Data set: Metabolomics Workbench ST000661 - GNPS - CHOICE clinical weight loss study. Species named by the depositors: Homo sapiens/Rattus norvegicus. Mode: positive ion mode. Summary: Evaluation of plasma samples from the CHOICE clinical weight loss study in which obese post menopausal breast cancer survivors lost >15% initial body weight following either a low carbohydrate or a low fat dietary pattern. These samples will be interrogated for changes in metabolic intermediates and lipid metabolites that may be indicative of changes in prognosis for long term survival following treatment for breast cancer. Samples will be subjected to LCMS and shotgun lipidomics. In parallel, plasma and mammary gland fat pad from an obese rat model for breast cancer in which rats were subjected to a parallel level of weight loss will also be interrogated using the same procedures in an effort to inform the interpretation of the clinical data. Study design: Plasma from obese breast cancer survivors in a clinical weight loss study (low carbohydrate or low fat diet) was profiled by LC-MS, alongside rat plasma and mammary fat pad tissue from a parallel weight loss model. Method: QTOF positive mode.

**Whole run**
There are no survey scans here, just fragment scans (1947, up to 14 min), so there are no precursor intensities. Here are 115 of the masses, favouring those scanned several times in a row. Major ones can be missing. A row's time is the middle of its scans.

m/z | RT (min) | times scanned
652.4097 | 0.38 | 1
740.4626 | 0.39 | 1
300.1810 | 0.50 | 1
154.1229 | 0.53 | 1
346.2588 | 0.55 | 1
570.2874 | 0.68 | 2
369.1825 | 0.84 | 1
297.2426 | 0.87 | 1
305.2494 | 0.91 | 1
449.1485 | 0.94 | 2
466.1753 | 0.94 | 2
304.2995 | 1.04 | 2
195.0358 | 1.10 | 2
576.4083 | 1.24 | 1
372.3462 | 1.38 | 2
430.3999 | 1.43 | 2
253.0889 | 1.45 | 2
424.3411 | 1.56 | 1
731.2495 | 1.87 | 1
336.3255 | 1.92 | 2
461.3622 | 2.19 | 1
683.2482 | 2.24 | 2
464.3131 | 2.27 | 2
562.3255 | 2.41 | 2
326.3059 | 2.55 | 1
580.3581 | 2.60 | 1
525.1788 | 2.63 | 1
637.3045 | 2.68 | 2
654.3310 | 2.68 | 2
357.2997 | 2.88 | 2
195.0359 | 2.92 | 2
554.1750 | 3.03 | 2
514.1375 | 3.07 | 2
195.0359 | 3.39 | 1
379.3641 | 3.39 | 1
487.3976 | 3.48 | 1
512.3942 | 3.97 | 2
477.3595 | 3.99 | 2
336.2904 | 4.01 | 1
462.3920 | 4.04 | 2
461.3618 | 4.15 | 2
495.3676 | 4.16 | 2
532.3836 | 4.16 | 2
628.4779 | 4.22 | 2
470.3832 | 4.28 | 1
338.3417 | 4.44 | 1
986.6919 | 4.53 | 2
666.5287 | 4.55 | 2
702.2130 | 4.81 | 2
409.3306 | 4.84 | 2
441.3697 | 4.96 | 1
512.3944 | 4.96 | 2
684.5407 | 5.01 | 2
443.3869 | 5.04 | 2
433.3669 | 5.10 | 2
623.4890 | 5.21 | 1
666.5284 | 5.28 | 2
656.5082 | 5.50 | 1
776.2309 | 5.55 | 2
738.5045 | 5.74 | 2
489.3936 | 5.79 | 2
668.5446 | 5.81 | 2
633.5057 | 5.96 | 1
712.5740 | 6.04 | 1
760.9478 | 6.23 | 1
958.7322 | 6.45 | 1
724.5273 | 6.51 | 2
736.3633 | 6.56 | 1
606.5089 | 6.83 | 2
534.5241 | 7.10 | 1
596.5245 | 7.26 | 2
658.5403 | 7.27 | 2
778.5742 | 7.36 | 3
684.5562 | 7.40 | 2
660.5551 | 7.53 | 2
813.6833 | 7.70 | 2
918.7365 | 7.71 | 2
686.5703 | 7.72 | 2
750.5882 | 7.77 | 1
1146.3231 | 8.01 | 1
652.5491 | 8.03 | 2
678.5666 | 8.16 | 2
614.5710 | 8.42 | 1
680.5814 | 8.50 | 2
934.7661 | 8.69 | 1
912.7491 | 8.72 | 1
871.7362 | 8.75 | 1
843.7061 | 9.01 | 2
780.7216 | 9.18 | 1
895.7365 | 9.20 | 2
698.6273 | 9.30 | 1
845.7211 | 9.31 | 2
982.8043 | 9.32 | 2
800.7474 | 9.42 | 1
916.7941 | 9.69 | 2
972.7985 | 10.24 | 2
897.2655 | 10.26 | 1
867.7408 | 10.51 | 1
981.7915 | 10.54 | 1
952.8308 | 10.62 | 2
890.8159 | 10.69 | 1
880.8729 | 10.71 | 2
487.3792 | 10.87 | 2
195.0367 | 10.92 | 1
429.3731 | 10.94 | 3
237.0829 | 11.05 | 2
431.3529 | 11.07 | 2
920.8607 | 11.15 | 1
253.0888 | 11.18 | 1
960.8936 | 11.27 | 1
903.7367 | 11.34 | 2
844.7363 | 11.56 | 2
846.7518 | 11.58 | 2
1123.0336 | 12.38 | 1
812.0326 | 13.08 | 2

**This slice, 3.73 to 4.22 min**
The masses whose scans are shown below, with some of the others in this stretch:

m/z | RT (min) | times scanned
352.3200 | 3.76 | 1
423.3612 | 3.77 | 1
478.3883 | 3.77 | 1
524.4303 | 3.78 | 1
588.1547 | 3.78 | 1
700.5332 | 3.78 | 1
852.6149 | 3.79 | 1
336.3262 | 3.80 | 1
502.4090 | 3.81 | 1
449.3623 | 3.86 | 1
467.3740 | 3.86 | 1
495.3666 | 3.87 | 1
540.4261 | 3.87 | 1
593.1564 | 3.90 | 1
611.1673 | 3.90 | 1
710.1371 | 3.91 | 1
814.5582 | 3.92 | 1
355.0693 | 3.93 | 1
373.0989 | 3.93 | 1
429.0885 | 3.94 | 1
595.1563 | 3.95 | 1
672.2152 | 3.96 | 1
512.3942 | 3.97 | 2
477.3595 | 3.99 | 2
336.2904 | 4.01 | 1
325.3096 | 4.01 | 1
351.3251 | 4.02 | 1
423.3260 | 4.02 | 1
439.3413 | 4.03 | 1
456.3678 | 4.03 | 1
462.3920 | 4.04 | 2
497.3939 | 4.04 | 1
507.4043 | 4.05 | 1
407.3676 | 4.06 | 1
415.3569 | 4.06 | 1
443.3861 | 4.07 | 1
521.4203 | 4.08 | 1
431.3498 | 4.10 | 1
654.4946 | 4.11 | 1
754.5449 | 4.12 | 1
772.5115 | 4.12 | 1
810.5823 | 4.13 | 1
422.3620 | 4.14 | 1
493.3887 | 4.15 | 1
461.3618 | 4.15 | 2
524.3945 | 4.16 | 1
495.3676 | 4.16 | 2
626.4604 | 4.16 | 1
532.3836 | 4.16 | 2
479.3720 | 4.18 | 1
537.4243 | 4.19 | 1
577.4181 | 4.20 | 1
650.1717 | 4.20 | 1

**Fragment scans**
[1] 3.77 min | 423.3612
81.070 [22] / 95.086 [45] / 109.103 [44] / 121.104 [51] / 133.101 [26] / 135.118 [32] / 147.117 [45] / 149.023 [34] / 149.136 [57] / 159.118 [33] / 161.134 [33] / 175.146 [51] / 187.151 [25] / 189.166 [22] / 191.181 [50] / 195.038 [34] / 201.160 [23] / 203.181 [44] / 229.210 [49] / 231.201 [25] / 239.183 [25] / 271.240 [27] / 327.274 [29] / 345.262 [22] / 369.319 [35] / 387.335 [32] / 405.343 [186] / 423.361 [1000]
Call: Low-mass fragments fit 159.118 C12H15+, 147.117 C11H15+, 135.118 C10H15+, 133.101 C10H13+, 95.086 C7H11+, 81.070 C6H9+.

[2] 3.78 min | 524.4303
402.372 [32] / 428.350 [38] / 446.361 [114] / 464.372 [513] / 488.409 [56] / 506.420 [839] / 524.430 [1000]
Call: Ion formula probably C31H58NO5+.
Fragment ions: m/z 524.430 precursor | m/z 506.420 C31H56NO4+ | m/z 488.409 C31H54NO3+ | m/z 464.372 C28H50NO4+

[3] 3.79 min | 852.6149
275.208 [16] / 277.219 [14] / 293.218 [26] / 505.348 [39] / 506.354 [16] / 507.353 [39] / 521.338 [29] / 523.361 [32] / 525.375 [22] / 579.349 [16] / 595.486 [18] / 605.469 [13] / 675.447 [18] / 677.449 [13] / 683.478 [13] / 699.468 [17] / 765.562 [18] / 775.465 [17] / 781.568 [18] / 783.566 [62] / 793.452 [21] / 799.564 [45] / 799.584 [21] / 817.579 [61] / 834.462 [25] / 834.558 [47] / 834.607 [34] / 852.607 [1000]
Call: Losses from the precursor: H2O to 834.607, H2O + NH3 to 817.579.

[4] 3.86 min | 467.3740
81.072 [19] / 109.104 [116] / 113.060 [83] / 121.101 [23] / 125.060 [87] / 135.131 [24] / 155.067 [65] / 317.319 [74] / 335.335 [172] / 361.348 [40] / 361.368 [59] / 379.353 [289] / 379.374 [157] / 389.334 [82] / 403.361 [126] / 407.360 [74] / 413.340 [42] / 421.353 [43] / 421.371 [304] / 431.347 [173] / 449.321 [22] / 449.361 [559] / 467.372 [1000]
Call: Ion formula probably C28H51O5+. This scan alone may not settle the call.

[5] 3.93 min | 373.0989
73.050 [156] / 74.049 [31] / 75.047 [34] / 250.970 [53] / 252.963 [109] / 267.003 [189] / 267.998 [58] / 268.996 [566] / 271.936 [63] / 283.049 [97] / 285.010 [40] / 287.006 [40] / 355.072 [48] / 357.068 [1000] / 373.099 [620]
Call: Unknown.

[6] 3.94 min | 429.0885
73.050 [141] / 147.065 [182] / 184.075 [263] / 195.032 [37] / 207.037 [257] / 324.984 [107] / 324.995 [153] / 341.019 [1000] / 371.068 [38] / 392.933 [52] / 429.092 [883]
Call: Reads as siloxane background ion.

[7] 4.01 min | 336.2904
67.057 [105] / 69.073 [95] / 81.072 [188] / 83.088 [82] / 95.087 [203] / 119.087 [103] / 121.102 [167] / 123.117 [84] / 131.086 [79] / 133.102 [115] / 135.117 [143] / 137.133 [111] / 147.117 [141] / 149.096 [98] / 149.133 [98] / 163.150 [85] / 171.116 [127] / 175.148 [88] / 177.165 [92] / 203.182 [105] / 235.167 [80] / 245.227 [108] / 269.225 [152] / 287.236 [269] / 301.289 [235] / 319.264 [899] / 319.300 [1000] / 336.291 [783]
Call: Composition C21H38NO2+; not identified further. This scan alone may not settle the call.

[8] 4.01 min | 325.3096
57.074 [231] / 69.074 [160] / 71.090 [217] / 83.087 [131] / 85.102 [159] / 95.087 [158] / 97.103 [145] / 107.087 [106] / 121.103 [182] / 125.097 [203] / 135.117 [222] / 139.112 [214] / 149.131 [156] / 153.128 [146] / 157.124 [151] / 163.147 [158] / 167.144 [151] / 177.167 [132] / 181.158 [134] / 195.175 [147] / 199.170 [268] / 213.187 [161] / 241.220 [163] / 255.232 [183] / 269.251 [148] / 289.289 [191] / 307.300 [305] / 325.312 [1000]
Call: Likely the lipid FA 21:1 (C21H40O2, [M+H]+).

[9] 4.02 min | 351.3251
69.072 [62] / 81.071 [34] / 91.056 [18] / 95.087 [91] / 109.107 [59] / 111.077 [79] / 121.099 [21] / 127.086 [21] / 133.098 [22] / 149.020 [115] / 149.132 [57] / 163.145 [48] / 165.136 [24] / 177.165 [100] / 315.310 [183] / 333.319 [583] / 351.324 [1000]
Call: Low-mass fragments fit 95.087 C7H11+, 81.071 C6H9+.

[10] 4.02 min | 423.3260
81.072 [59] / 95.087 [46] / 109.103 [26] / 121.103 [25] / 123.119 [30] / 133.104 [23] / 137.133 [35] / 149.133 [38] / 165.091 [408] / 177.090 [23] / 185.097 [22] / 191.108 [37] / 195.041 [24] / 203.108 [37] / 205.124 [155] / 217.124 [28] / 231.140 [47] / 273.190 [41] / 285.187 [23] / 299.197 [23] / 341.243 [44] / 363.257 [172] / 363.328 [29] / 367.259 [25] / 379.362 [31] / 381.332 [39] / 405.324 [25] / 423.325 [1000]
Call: Ion formula probably C29H43O2+. This spectrum alone may not be enough to confirm it.

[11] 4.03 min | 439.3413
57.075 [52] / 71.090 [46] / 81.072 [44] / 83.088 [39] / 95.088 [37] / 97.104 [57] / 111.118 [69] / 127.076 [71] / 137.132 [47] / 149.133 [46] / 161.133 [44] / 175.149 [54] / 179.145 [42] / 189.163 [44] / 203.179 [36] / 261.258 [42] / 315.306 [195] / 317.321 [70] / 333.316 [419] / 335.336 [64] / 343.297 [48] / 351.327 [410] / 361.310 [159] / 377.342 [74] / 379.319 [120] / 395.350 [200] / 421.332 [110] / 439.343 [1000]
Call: Ion C26H47O5+, likely [M+H]+ of C26H46O5; structure open.
Fragment ions: m/z 439.343 precursor | m/z 421.332 C26H45O4+ | m/z 377.342 C25H45O2+ | m/z 361.310 C24H41O2+ | m/z 351.327 C23H43O2+ | m/z 333.316 C23H41O+ | m/z 317.321 C23H41+ | m/z 315.306 C23H39+ | m/z 261.258 C19H33+ | m/z 203.179 C15H23+ | m/z 189.163 C14H21+ | m/z 175.149 C13H19+ | m/z 161.133 C12H17+ | m/z 149.133 C11H17+ | m/z 137.132 C10H17+ | m/z 127.076 C7H11O2+ | m/z 111.118 C8H15+
Structure candidates for C26H46O5 [M+H]+, most likely first: CCCCCCCCCCCCCCCCCC=C1CC(CO)(COC(C)=O)OC1=O: 46% | something else: 54%

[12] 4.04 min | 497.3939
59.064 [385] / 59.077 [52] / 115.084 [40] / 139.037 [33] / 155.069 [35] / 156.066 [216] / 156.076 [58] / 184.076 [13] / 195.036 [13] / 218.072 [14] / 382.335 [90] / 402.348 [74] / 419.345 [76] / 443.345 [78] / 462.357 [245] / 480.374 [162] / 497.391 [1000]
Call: Losses from the precursor: H2O + NH3 to 462.357. Low-mass fragments fit 156.076 C6H10N3O2+, 156.066 C7H10NO3+.

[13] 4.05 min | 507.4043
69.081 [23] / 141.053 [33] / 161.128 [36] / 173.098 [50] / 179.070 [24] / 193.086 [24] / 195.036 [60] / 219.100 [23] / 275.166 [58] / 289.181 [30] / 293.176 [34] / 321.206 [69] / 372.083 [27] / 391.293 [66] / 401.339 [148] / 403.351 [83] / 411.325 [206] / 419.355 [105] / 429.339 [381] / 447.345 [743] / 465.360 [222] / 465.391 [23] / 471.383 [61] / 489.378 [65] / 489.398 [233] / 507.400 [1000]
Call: Losses from the precursor: H2O to 489.398, C3H6 to 465.360.

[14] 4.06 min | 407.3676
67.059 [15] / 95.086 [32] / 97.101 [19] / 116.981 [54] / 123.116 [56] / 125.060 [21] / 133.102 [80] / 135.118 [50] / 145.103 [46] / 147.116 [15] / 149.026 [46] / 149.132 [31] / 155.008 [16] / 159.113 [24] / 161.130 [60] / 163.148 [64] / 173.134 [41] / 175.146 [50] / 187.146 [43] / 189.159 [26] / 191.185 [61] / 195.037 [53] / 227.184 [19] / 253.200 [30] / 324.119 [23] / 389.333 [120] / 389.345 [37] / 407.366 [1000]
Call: Ion formula probably C30H47+. This scan alone may not settle the call.

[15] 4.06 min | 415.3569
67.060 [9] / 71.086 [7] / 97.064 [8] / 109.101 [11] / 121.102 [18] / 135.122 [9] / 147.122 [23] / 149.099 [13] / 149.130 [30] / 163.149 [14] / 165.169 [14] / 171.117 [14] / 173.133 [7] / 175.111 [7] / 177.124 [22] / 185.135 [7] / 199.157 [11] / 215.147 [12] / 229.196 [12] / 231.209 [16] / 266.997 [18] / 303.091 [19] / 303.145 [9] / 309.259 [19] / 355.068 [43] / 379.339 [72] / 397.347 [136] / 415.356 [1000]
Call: Ion C28H47O2+, likely [M+H]+ of C28H46O2; structure open.
Fragment ions: m/z 415.356 precursor | m/z 397.347 C28H45O+ | m/z 379.339 C28H43+ | m/z 229.196 C17H25+ | m/z 175.111 C12H15O+ | m/z 173.133 C13H17+ | m/z 171.117 C13H15+ | m/z 163.149 C12H19+ | m/z 121.102 C9H13+ | m/z 109.101 C8H13+ | m/z 71.086 C5H11+
Structure candidates for C28H46O2 [M+H]+, most likely first: C=C1C(=CC=C2CCCC3(C)C2CCC3C(C)CCC(C)C(C)C)CC(O)CC1O: 11% | CC(C)CCCC(C)C1CC(=O)C2(C)C3=CCC4CC(O)CCC4(C)C3CCC12C: 9% | C=C(CCC(C)C1CCC2C3C(O)C(O)C4=CCCCC4(C)C3CCC12C)C(C)C: 5% | C=C1C(O)CC(=CC=C2CCCC3(C)C2CCC3C(C)CCC(C)C(C)C)CC1O: 5% | something else: 70%

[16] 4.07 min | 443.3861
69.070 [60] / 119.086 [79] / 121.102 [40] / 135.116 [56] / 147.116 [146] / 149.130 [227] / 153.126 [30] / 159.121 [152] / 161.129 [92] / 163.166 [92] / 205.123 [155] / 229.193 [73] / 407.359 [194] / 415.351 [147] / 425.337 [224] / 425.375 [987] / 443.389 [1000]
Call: Low-mass fragments fit 147.116 C11H15+, 119.086 C9H11+, 69.070 C5H9+.

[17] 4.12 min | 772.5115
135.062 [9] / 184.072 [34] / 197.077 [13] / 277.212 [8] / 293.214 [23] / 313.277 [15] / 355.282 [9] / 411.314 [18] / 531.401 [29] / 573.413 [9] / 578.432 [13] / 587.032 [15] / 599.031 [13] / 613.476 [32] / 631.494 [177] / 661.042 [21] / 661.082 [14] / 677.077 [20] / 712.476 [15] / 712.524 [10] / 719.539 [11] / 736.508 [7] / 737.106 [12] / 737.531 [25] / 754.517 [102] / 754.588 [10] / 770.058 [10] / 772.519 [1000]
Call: Ion formula probably C41H75NO10P+.
Fragment ions: m/z 772.519 precursor | m/z 631.494 C39H67O6+ | m/z 613.476 C39H66O3P+ | m/z 573.413 C28H62O9P+

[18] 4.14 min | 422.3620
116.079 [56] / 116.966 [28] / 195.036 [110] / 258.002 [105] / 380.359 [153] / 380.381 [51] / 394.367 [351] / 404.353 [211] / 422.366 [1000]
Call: Ion formula probably C26H48NO3+.
Fragment ions: m/z 422.366 precursor | m/z 404.353 C26H46NO2+ | m/z 394.367 C25H48NO2+
Structure candidates for C26H47NO3 [M+H]+, most likely first: CC(CCCN(C)C)C1CCC2C3C(O)CC4CC(O)CCC4(C)C3CC(O)C12C: 11% | CCCCCC=CC(=O)OC1CC2C(CCCCC(O)CCC)CCCC2NC1C: 4% | something else: 85%

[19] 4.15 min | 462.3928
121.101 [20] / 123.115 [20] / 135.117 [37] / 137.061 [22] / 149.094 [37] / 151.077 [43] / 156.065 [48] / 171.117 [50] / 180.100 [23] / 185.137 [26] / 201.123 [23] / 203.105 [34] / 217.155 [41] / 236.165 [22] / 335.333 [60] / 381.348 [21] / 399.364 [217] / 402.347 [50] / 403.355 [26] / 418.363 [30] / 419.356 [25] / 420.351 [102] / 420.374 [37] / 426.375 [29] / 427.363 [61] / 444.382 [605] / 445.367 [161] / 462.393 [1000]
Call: Ion formula probably C29H52NO3+. This scan alone may not settle the call.

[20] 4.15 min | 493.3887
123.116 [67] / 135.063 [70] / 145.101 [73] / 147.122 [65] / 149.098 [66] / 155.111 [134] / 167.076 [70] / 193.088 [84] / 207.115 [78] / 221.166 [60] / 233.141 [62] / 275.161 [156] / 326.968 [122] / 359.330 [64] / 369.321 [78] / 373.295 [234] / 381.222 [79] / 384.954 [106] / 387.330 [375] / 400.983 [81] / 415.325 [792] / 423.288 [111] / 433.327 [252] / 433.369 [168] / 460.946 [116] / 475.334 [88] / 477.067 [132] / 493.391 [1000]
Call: Losses from the precursor: C2H4O2 to 433.369. Low-mass fragments fit 145.101 C11H13+.

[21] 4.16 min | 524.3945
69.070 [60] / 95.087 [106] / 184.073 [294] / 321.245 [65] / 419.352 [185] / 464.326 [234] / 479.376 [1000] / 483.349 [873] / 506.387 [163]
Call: Losses from the precursor: H2O to 506.387, CH3NO to 479.376. Low-mass fragments fit 69.070 C5H9+.

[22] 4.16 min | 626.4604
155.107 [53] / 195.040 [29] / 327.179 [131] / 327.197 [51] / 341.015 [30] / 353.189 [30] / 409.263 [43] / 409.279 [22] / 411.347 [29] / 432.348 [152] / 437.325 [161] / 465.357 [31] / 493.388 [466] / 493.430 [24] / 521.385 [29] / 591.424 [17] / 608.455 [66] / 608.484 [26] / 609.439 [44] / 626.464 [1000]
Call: Losses from the precursor: H2O to 608.455. Low-mass fragments fit 155.107 C9H15O2+.

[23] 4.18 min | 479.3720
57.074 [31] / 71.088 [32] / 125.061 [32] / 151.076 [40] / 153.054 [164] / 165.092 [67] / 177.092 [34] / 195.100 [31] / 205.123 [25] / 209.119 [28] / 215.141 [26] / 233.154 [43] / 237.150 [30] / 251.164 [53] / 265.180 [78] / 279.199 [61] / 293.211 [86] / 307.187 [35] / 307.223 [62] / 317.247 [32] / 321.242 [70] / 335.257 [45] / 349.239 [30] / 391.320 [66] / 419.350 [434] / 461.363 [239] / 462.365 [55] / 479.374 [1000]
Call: Ion C29H51O5+, likely [M+H]+ of C29H50O5; structure open.

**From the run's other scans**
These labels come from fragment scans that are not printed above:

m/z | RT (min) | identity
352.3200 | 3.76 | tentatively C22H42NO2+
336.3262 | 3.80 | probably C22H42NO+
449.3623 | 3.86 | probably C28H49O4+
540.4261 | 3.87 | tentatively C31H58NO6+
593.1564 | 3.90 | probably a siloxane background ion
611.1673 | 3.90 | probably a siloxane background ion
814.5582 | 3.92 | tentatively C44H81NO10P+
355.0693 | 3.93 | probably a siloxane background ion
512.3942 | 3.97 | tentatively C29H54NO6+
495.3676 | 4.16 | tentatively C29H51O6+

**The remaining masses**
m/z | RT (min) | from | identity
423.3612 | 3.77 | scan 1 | no label
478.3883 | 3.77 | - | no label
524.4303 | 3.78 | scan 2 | tentatively C31H58NO5+
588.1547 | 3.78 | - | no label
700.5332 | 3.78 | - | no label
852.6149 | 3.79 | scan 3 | no label
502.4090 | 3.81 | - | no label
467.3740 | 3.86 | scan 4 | tentatively C28H51O5+
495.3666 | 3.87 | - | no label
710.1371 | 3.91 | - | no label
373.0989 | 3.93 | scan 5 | no label
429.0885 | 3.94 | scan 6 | probably a siloxane background ion
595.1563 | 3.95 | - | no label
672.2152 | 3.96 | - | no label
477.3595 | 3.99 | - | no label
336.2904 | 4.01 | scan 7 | probably C21H38NO2+
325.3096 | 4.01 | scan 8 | likely FA 21:1, C21H40O2 [M+H]+
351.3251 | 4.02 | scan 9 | no label
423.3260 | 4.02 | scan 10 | tentatively C29H43O2+
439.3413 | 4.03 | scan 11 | probably C26H46O5 [M+H]+
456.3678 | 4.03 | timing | probably [M+NH4]+ of the molecule that gives 439.3413 (C26H46O5)
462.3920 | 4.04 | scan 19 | tentatively C29H52NO3+
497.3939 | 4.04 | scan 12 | no label
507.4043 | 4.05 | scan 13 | no label
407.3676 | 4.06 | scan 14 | tentatively C30H47+
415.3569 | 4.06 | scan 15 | probably C28H46O2 [M+H]+
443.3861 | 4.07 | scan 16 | no label
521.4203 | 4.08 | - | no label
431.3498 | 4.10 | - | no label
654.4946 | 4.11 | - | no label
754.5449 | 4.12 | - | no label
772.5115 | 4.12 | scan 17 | tentatively C41H75NO10P+
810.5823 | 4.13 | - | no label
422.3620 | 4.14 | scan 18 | tentatively C26H48NO3+
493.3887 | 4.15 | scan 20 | no label
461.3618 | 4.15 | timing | probably [M+H-H2O]+ of the molecule that gives 479.3720 (C29H50O5)
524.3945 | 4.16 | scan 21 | no label
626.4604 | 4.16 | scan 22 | no label
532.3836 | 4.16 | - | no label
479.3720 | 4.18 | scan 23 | probably C29H50O5 [M+H]+
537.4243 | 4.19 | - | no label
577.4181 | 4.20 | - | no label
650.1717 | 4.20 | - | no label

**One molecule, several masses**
- At 4.03 min, 2 masses probably come from one molecule, C26H46O5: 439.3413 [M+H]+ and 456.3678 [M+NH4]+.
- At 4.18 min, 2 masses probably come from one molecule, C29H50O5: 479.3720 [M+H]+ and 461.3618 [M+H-H2O]+.